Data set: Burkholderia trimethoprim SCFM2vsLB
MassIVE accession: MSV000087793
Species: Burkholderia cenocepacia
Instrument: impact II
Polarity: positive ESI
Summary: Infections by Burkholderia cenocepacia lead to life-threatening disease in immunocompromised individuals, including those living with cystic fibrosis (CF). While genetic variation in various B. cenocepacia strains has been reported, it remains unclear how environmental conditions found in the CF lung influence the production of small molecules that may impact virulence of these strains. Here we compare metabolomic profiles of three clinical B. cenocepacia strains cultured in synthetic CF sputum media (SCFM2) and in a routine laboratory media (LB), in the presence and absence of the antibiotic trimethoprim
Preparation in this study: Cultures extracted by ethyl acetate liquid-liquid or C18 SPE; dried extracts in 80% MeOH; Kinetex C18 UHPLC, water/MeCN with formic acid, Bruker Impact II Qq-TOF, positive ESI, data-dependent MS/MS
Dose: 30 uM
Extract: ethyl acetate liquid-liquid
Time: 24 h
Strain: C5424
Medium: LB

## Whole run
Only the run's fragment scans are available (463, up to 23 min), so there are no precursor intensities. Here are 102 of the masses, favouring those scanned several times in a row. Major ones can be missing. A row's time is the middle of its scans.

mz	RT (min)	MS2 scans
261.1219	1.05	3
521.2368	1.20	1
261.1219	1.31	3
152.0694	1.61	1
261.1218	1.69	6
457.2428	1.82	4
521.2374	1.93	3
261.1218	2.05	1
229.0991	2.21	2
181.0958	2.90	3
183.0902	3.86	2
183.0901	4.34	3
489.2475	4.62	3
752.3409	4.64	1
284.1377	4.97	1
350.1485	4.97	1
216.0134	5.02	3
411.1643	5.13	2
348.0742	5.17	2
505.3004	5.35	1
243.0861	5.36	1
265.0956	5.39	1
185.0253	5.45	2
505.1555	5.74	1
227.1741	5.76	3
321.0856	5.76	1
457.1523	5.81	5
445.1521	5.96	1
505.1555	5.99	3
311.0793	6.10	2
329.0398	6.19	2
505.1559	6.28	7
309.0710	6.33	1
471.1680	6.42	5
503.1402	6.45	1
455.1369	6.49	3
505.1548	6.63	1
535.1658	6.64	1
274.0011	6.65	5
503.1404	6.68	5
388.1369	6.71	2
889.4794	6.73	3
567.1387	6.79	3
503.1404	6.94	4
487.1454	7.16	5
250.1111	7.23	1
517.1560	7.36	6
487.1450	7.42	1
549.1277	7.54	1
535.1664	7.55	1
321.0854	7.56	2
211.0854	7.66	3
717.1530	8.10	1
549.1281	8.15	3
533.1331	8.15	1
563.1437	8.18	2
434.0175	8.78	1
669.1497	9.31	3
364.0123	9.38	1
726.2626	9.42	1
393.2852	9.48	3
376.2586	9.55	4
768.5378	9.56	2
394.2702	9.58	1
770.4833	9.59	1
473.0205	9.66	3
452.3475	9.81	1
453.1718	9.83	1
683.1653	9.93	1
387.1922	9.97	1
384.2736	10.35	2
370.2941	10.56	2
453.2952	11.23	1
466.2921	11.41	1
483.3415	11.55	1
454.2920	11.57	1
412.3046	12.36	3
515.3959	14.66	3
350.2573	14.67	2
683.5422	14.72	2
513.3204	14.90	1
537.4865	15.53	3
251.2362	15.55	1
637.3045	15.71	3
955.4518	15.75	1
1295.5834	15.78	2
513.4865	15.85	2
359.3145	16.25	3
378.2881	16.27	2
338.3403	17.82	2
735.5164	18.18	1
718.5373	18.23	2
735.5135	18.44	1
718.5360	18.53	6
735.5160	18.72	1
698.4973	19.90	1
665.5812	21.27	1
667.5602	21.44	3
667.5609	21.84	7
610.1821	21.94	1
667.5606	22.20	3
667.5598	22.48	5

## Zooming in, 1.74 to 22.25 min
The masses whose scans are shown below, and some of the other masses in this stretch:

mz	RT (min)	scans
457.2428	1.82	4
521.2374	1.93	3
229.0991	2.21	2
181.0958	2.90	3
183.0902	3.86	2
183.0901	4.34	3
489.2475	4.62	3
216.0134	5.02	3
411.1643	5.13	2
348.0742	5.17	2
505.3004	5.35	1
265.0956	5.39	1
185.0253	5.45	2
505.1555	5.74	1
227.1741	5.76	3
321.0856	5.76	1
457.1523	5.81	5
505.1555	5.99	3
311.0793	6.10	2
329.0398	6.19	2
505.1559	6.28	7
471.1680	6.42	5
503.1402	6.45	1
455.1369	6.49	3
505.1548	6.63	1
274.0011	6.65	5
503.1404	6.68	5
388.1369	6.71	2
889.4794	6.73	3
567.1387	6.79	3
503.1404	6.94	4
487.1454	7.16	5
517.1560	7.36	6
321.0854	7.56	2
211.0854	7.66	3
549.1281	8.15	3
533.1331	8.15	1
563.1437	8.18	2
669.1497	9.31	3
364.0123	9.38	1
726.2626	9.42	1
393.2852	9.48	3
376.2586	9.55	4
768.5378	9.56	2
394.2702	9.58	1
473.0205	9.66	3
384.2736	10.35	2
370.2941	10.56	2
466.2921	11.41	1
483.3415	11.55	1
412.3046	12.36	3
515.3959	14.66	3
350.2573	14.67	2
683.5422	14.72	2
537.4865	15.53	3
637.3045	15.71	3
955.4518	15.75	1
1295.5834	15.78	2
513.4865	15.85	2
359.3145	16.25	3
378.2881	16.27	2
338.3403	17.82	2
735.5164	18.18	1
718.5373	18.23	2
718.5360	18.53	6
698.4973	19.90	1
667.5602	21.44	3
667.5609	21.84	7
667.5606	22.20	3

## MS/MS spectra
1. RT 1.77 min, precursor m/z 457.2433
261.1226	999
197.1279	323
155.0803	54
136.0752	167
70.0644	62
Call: [M+H]+ of C24H32N4O5; a weak lead is Mabetailiamide, CC(C)C1NC(=O)C2CCCN2C(=O)C(Cc2ccc(O)cc2)NC(=O)C2CCCN2C1=O or something close to it. Class: Carboxylic acids and derivatives.
Peaks:
  261.1226 C14H17N2O3+ loss of C10H16N2O2
  197.1279 C10H17N2O2+
  155.0803 C7H11N2O2+
  136.0752 C8H10NO+
  70.0644 C4H8N+

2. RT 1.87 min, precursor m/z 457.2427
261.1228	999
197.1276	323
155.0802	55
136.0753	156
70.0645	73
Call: [M+H]+ of C24H32N4O5; a weak lead is Mabetailiamide, CC(C)C1NC(=O)C2CCCN2C(=O)C(Cc2ccc(O)cc2)NC(=O)C2CCCN2C1=O or something close to it. Class: Carboxylic acids and derivatives.
Peaks:
  261.1228 C14H17N2O3+ loss of C10H16N2O2
  197.1276 C10H17N2O2+
  155.0802 C7H11N2O2+
  136.0753 C8H10NO+
  70.0645 C4H8N+

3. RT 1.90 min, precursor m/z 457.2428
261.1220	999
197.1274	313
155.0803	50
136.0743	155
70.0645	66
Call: [M+H]+ of C24H32N4O5; a weak lead is Mabetailiamide, CC(C)C1NC(=O)C2CCCN2C(=O)C(Cc2ccc(O)cc2)NC(=O)C2CCCN2C1=O or something close to it. Class: Carboxylic acids and derivatives.
Peaks:
  261.1220 C14H17N2O3+ loss of C10H16N2O2
  197.1274 C10H17N2O2+
  155.0803 C7H11N2O2+
  136.0743 C8H10NO+
  70.0645 C4H8N+

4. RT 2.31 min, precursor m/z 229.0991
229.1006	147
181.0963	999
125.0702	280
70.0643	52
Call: [M+H]+ of C10H16N2O2S; a weak lead is cyclo(methionylpropyl), CSCCC1NC(=O)C2CCCN2C1=O or something close to it.
Peaks:
  229.1006 C10H17N2O2S+ (precursor)
  181.0963 C9H13N2O2+ loss of CH4S
  125.0702 C6H9N2O+ loss of C4H8OS
  70.0643 C4H8N+ loss of C6H9NO2S

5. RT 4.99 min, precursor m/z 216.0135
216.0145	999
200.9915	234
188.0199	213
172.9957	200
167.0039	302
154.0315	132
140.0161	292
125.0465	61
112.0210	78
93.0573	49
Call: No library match. Formula candidates: C8H10NO2S2+, score 0.58. Top candidate: [M+H]+ of C8H9NO2S2. Under C8H10NO2S2+: peaks explained: 188.0199 C7H10NOS2+, 154.0315 C7H8NOS+, 140.0161 C6H6NOS+, 112.0210 C5H6NS+.

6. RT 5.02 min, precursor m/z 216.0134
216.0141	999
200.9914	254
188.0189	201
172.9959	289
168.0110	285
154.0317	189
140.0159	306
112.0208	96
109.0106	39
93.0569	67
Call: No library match. Formula candidates: C8H10NO2S2+, score 0.65. Top candidate: [M+H]+ of C8H9NO2S2. Under C8H10NO2S2+: fragment formulas: 188.0189 C7H10NOS2+, 168.0110 C7H6NO2S+, 154.0317 C7H8NOS+, 140.0159 C6H6NOS+, 112.0208 C5H6NS+, 109.0106 C6H5S+. Mass differences fit CO to 188.0189, CH4S to 168.0110.

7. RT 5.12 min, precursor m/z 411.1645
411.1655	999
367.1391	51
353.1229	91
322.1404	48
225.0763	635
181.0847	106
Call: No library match. Formula candidates: C20H27O9+, score 0.47.

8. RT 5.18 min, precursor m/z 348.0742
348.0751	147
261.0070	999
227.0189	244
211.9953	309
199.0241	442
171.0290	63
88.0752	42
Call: Best ion formula, uncertain: C14H22NO3S3+. A better scan would help confirm this.
Peaks:
  348.0751 C14H22NO3S3+ (precursor)
  261.0070 C10H13O2S3+ loss of C4H9NO
  227.0189 C10H11O2S2+ loss of C4H11NOS
  199.0241 C9H11OS2+ loss of C5H11NO2S
  171.0290 C8H11S2+ loss of C6H11NO3S
  88.0752 C4H10NO+

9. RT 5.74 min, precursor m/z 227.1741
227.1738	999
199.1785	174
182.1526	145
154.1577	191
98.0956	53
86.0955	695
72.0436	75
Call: [M+H]+ of C12H22N2O2; a weak lead is Cyclo(L-leucyl-leucyl), CC(C)CC1NC(=O)C(CC(C)C)NC1=O or something close to it. Class: Carboxylic acids and derivatives.
Peaks:
  227.1738 C12H23N2O2+ (precursor)
  199.1785 C11H23N2O+ loss of CO
  182.1526 C11H20NO+ loss of CH3NO
  154.1577 C10H20N+ loss of C2H3NO2
  98.0956 C6H12N+ loss of C6H11NO2
  86.0955 C5H12N+ loss of C7H11NO2
  72.0436 C3H6NO+ loss of C9H17NO

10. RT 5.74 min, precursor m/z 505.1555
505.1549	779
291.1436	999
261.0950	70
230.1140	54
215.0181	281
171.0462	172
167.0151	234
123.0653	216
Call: Best ion formula, uncertain: C23H29N4O5S2+.
Peaks:
  505.1549 C23H29N4O5S2+ (precursor)
  171.0462 C8H11O2S+
  167.0151 C8H7O2S+

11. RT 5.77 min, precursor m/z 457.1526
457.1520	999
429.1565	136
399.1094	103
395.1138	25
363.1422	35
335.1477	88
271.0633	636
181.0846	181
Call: Ion C22H25N4O5S+, likely [M+H]+ of C22H24N4O5S; structure open.
Peaks:
  457.1520 C22H25N4O5S+ (precursor)
  429.1565 C21H25N4O4S+ loss of CO
  399.1094 C19H19N4O4S+ loss of C3H6O
  363.1422 C20H19N4O3+ loss of C2H6O2S
  335.1477 C19H19N4O2+ loss of C3H6O3S
  181.0846 C10H13O3+

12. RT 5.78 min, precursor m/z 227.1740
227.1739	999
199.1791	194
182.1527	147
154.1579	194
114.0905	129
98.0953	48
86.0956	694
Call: [M+H]+ of C12H22N2O2; a weak lead is Cyclo(L-leucyl-leucyl), CC(C)CC1NC(=O)C(CC(C)C)NC1=O or something close to it. Class: Carboxylic acids and derivatives.
Peaks:
  227.1739 C12H23N2O2+ (precursor)
  199.1791 C11H23N2O+ loss of CO
  182.1527 C11H20NO+ loss of CH3NO
  154.1579 C10H20N+ loss of C2H3NO2
  114.0905 C6H12NO+ loss of C6H11NO
  98.0953 C6H12N+ loss of C6H11NO2
  86.0956 C5H12N+ loss of C7H11NO2

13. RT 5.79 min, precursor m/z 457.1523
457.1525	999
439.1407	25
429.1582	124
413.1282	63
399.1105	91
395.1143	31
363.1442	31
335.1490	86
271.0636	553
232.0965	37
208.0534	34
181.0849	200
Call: Ion C22H25N4O5S+, likely [M+H]+ of C22H24N4O5S; structure open.
Peaks:
  457.1525 C22H25N4O5S+ (precursor)
  439.1407 C22H23N4O4S+ loss of H2O
  429.1582 C21H25N4O4S+ loss of CO
  413.1282 C20H21N4O4S+ loss of C2H4O
  399.1105 C19H19N4O4S+ loss of C3H6O
  395.1143 C20H19N4O3S+ loss of C2H6O2
  208.0534 C9H10N3OS+
  181.0849 C10H13O3+

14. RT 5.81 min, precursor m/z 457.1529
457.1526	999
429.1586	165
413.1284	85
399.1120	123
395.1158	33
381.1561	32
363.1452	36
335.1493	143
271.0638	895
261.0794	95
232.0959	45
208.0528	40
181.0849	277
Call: Ion C22H25N4O5S+, likely [M+H]+ of C22H24N4O5S; structure open.
Peaks:
  457.1526 C22H25N4O5S+ (precursor)
  429.1586 C21H25N4O4S+ loss of CO
  413.1284 C20H21N4O4S+ loss of C2H4O
  399.1120 C19H19N4O4S+ loss of C3H6O
  232.0959 C13H14NO3+
  208.0528 C9H10N3OS+
  181.0849 C10H13O3+

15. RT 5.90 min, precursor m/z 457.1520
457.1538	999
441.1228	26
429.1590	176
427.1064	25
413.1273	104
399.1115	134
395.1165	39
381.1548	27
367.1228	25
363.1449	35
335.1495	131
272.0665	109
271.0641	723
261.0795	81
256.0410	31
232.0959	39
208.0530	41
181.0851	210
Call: Ion C22H25N4O5S+, likely [M+H]+ of C22H24N4O5S; structure open.
Peaks:
  457.1538 C22H25N4O5S+ (precursor)
  429.1590 C21H25N4O4S+ loss of CO
  413.1273 C20H21N4O4S+ loss of C2H4O
  399.1115 C19H19N4O4S+ loss of C3H6O
  395.1165 C20H19N4O3S+ loss of C2H6O2
  256.0410 C14H10NO2S+
  232.0959 C13H14NO3+
  208.0530 C9H10N3OS+
  181.0851 C10H13O3+

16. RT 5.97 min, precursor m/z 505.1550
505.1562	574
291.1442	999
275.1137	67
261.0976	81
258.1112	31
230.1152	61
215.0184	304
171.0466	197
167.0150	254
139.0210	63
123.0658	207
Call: Best ion formula, uncertain: C23H29N4O5S2+.
Peaks:
  505.1562 C23H29N4O5S2+ (precursor)
  230.1152 C14H16NO2+
  171.0466 C8H11O2S+
  167.0150 C8H7O2S+
  139.0210 C7H7OS+

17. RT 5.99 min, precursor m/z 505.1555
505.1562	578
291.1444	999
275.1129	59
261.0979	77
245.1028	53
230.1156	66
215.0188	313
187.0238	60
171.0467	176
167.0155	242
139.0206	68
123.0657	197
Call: Best ion formula, uncertain: C23H29N4O5S2+.
Peaks:
  505.1562 C23H29N4O5S2+ (precursor)
  230.1156 C14H16NO2+
  171.0467 C8H11O2S+
  167.0155 C8H7O2S+
  139.0206 C7H7OS+

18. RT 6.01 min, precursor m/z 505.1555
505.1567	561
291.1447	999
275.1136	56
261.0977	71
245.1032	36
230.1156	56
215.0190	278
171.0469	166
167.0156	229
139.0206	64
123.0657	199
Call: Best ion formula, uncertain: C23H29N4O5S2+.
Peaks:
  505.1567 C23H29N4O5S2+ (precursor)
  230.1156 C14H16NO2+
  171.0469 C8H11O2S+
  167.0156 C8H7O2S+
  139.0206 C7H7OS+

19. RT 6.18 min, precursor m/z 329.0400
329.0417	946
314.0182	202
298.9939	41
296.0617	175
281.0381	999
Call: Best ion formula, uncertain: C16H13N2O2S2+.
Peaks:
  329.0417 C16H13N2O2S2+ (precursor)
  281.0381 C15H9N2O2S+ loss of CH4S

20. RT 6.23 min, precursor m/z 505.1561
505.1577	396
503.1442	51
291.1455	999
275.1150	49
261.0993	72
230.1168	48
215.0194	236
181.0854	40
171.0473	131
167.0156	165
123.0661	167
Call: Best ion formula, uncertain: C23H29N4O5S2+.
Peaks:
  505.1577 C23H29N4O5S2+ (precursor)
  230.1168 C14H16NO2+
  181.0854 C10H13O3+
  171.0473 C8H11O2S+
  167.0156 C8H7O2S+

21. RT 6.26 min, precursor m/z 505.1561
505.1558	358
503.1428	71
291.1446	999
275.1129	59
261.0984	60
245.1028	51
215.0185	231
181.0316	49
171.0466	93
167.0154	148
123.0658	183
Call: Best ion formula, uncertain: C23H29N4O5S2+.
Peaks:
  505.1558 C23H29N4O5S2+ (precursor)
  181.0316 C9H9O2S+
  171.0466 C8H11O2S+
  167.0154 C8H7O2S+

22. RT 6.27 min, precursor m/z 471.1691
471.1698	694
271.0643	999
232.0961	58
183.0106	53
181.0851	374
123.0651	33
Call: Best ion formula, uncertain: C23H27N4O5S+.
Peaks:
  471.1698 C23H27N4O5S+ (precursor)
  232.0961 C13H14NO3+
  183.0106 C8H7O3S+
  181.0851 C10H13O3+

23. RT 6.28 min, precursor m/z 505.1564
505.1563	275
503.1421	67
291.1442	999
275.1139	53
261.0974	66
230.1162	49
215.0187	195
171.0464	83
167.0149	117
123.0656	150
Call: Best ion formula, uncertain: C23H29N4O5S2+.
Peaks:
  505.1563 C23H29N4O5S2+ (precursor)
  230.1162 C14H16NO2+
  171.0464 C8H11O2S+
  167.0149 C8H7O2S+

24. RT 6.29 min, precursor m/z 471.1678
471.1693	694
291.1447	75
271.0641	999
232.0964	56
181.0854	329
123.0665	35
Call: Best ion formula, uncertain: C23H27N4O5S+.
Peaks:
  471.1693 C23H27N4O5S+ (precursor)
  181.0854 C10H13O3+

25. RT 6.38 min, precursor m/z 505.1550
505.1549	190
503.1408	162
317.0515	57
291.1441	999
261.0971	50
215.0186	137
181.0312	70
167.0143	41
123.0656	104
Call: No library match. Formula candidates: C21H29O14+, score 0.55. Top candidate: [M+H]+ of C21H28O14. Under C21H29O14+: fragment formulas: 317.0515 C12H13O10+, 291.1441 C13H23O7+, 261.0971 C11H17O7+, 215.0186 C8H7O7+, 181.0312 C5H9O7+, 123.0656 C4H11O4+.

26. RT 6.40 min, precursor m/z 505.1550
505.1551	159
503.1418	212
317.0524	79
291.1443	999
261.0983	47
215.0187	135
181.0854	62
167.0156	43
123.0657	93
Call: Best ion formula, uncertain: C23H29N4O5S2+.
Peaks:
  505.1551 C23H29N4O5S2+ (precursor)
  181.0854 C10H13O3+
  167.0156 C8H7O2S+

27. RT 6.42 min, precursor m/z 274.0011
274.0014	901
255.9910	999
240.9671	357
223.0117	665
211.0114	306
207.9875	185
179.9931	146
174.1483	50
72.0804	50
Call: Ion C10H12NO2S3+, likely [M+H]+ of C10H11NO2S3; structure open.
Peaks:
  274.0014 C10H12NO2S3+ (precursor)
  255.9910 C10H10NOS3+ loss of H2O
  207.9875 C9H6NOS2+
  179.9931 C8H6NS2+ loss of C2H6O2S

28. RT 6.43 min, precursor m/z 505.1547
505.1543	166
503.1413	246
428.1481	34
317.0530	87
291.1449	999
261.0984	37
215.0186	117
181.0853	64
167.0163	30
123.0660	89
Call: Best ion formula, uncertain: C23H29N4O5S2+.
Peaks:
  505.1543 C23H29N4O5S2+ (precursor)
  181.0853 C10H13O3+

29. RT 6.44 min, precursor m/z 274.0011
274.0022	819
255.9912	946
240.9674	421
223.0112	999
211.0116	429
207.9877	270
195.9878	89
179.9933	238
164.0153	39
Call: Ion C10H12NO2S3+, likely [M+H]+ of C10H11NO2S3; structure open.
Peaks:
  274.0022 C10H12NO2S3+ (precursor)
  255.9912 C10H10NOS3+ loss of H2O
  207.9877 C9H6NOS2+
  195.9878 C8H6NOS2+ loss of C2H6OS
  179.9933 C8H6NS2+ loss of C2H6O2S

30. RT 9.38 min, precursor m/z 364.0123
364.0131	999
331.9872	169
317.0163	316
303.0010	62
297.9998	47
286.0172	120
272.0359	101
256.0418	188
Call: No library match. Formula candidates: C15H10NO8S+, score 0.68. Mass differences fit CH4O to 331.9872.

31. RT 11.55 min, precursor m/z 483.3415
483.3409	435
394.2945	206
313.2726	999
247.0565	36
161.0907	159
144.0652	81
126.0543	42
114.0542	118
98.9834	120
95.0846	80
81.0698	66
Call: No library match. Formula candidates: C26H47N2O6+, score 0.40.

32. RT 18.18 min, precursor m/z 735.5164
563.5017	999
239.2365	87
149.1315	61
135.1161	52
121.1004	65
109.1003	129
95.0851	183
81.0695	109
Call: Best ion formula, uncertain: C39H76O10P+. Class: Glycerophospholipids.
Peaks:
  563.5017 C36H67O4+ loss of C3H9O6P
  239.2365 C16H31O+
  149.1315 C11H17+
  135.1161 C10H15+
  121.1004 C9H13+
  109.1003 C8H13+
  95.0851 C7H11+
  81.0695 C6H9+

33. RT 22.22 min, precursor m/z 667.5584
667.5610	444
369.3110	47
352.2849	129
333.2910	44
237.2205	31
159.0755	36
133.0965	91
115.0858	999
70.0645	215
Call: Ion C39H75N2O6+, likely [M+H]+ of C39H74N2O6; structure open. Class: Carboxylic acids and derivatives.
Peaks:
  667.5610 C39H75N2O6+ (precursor)
  369.3110 C21H41N2O3+
  352.2849 C21H38NO3+
  333.2910 C21H37N2O+
  133.0965 C5H13N2O2+
  115.0858 C5H11N2O+
  70.0645 C4H8N+
Candidates for C39H74N2O6 [M+H]+, with the chance of each:
  CCCCCCC=CCCCCCCCC(O)CC(=O)OC(CCCCCCCCCCCCC)CC(=O)NC(CCCN)C(=O)O (in silico): 11%
  something else: 89%

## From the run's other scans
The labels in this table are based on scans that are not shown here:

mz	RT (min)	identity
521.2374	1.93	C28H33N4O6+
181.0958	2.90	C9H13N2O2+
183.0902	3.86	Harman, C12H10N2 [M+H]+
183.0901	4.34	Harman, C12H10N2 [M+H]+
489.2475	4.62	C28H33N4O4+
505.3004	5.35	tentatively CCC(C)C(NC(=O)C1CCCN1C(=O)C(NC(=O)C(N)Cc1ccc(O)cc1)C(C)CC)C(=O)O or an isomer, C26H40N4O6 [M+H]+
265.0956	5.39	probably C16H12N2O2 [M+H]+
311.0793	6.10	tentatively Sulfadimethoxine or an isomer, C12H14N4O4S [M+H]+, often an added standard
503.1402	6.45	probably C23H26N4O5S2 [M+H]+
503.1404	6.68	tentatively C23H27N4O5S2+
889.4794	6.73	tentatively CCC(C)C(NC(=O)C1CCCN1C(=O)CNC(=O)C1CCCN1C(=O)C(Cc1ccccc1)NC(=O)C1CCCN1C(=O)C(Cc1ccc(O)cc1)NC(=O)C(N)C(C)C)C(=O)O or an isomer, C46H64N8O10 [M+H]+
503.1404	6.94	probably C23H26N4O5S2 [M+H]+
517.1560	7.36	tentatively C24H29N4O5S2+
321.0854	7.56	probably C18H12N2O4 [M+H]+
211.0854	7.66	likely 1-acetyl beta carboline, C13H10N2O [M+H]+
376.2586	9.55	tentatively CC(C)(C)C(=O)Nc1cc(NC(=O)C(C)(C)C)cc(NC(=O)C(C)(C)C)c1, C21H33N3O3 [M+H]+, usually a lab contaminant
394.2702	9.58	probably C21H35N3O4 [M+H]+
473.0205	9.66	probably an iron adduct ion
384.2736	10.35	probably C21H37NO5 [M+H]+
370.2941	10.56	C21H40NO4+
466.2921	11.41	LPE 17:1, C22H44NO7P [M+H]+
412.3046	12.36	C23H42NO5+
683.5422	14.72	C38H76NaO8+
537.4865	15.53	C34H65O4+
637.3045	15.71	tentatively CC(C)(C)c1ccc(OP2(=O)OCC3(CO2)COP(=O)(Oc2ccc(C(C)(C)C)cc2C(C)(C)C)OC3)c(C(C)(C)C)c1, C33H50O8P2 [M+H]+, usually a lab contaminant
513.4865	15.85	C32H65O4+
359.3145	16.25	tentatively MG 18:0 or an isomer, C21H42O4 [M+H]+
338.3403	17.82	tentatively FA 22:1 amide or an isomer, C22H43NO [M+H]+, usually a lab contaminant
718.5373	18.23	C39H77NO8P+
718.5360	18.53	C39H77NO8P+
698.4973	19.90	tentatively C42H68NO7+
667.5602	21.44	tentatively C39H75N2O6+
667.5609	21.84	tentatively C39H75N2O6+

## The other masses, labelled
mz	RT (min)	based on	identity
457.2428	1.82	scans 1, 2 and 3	tentatively Mabetailiamide or an isomer, C24H32N4O5 [M+H]+
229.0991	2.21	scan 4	tentatively cyclo(methionylpropyl) or an isomer, C10H16N2O2S [M+H]+
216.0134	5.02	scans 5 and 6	not assigned
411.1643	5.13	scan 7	not assigned
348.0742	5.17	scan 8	tentatively C14H22NO3S3+
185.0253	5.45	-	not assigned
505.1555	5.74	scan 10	tentatively C23H29N4O5S2+
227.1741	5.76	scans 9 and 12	tentatively Cyclo(L-leucyl-leucyl) or an isomer, C12H22N2O2 [M+H]+
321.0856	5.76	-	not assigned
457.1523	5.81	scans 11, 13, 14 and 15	probably C22H24N4O5S [M+H]+
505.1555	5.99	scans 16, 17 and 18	tentatively C23H29N4O5S2+
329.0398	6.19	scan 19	tentatively C16H13N2O2S2+
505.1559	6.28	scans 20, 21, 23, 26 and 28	tentatively C23H29N4O5S2+
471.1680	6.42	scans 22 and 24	tentatively C23H27N4O5S+
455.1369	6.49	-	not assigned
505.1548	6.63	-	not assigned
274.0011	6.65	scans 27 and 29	probably C10H11NO2S3 [M+H]+
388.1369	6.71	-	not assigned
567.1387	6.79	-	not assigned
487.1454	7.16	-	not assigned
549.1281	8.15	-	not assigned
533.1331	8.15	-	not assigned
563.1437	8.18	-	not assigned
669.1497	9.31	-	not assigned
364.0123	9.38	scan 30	not assigned
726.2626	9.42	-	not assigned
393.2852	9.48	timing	probably [M+NH4]+ of the molecule that gives 376.2586 (C21H33N3O3), usually a lab contaminant
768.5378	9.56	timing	probably [2M+NH4]+ of the molecule that gives 376.2586 (C21H33N3O3), usually a lab contaminant
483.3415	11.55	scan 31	not assigned
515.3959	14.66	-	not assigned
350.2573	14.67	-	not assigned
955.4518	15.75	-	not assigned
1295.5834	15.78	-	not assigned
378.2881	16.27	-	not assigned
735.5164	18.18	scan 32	tentatively C39H76O10P+
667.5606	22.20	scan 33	probably C39H74N2O6 [M+H]+

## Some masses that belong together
- At 9.55 min, 3 masses probably come from one molecule, tentatively CC(C)(C)C(=O)Nc1cc(NC(=O)C(C)(C)C)cc(NC(=O)C(C)(C)C)c1 (C21H33N3O3), usually a lab contaminant: 376.2586 [M+H]+, 393.2852 [M+NH4]+ and 768.5378 [2M+NH4]+.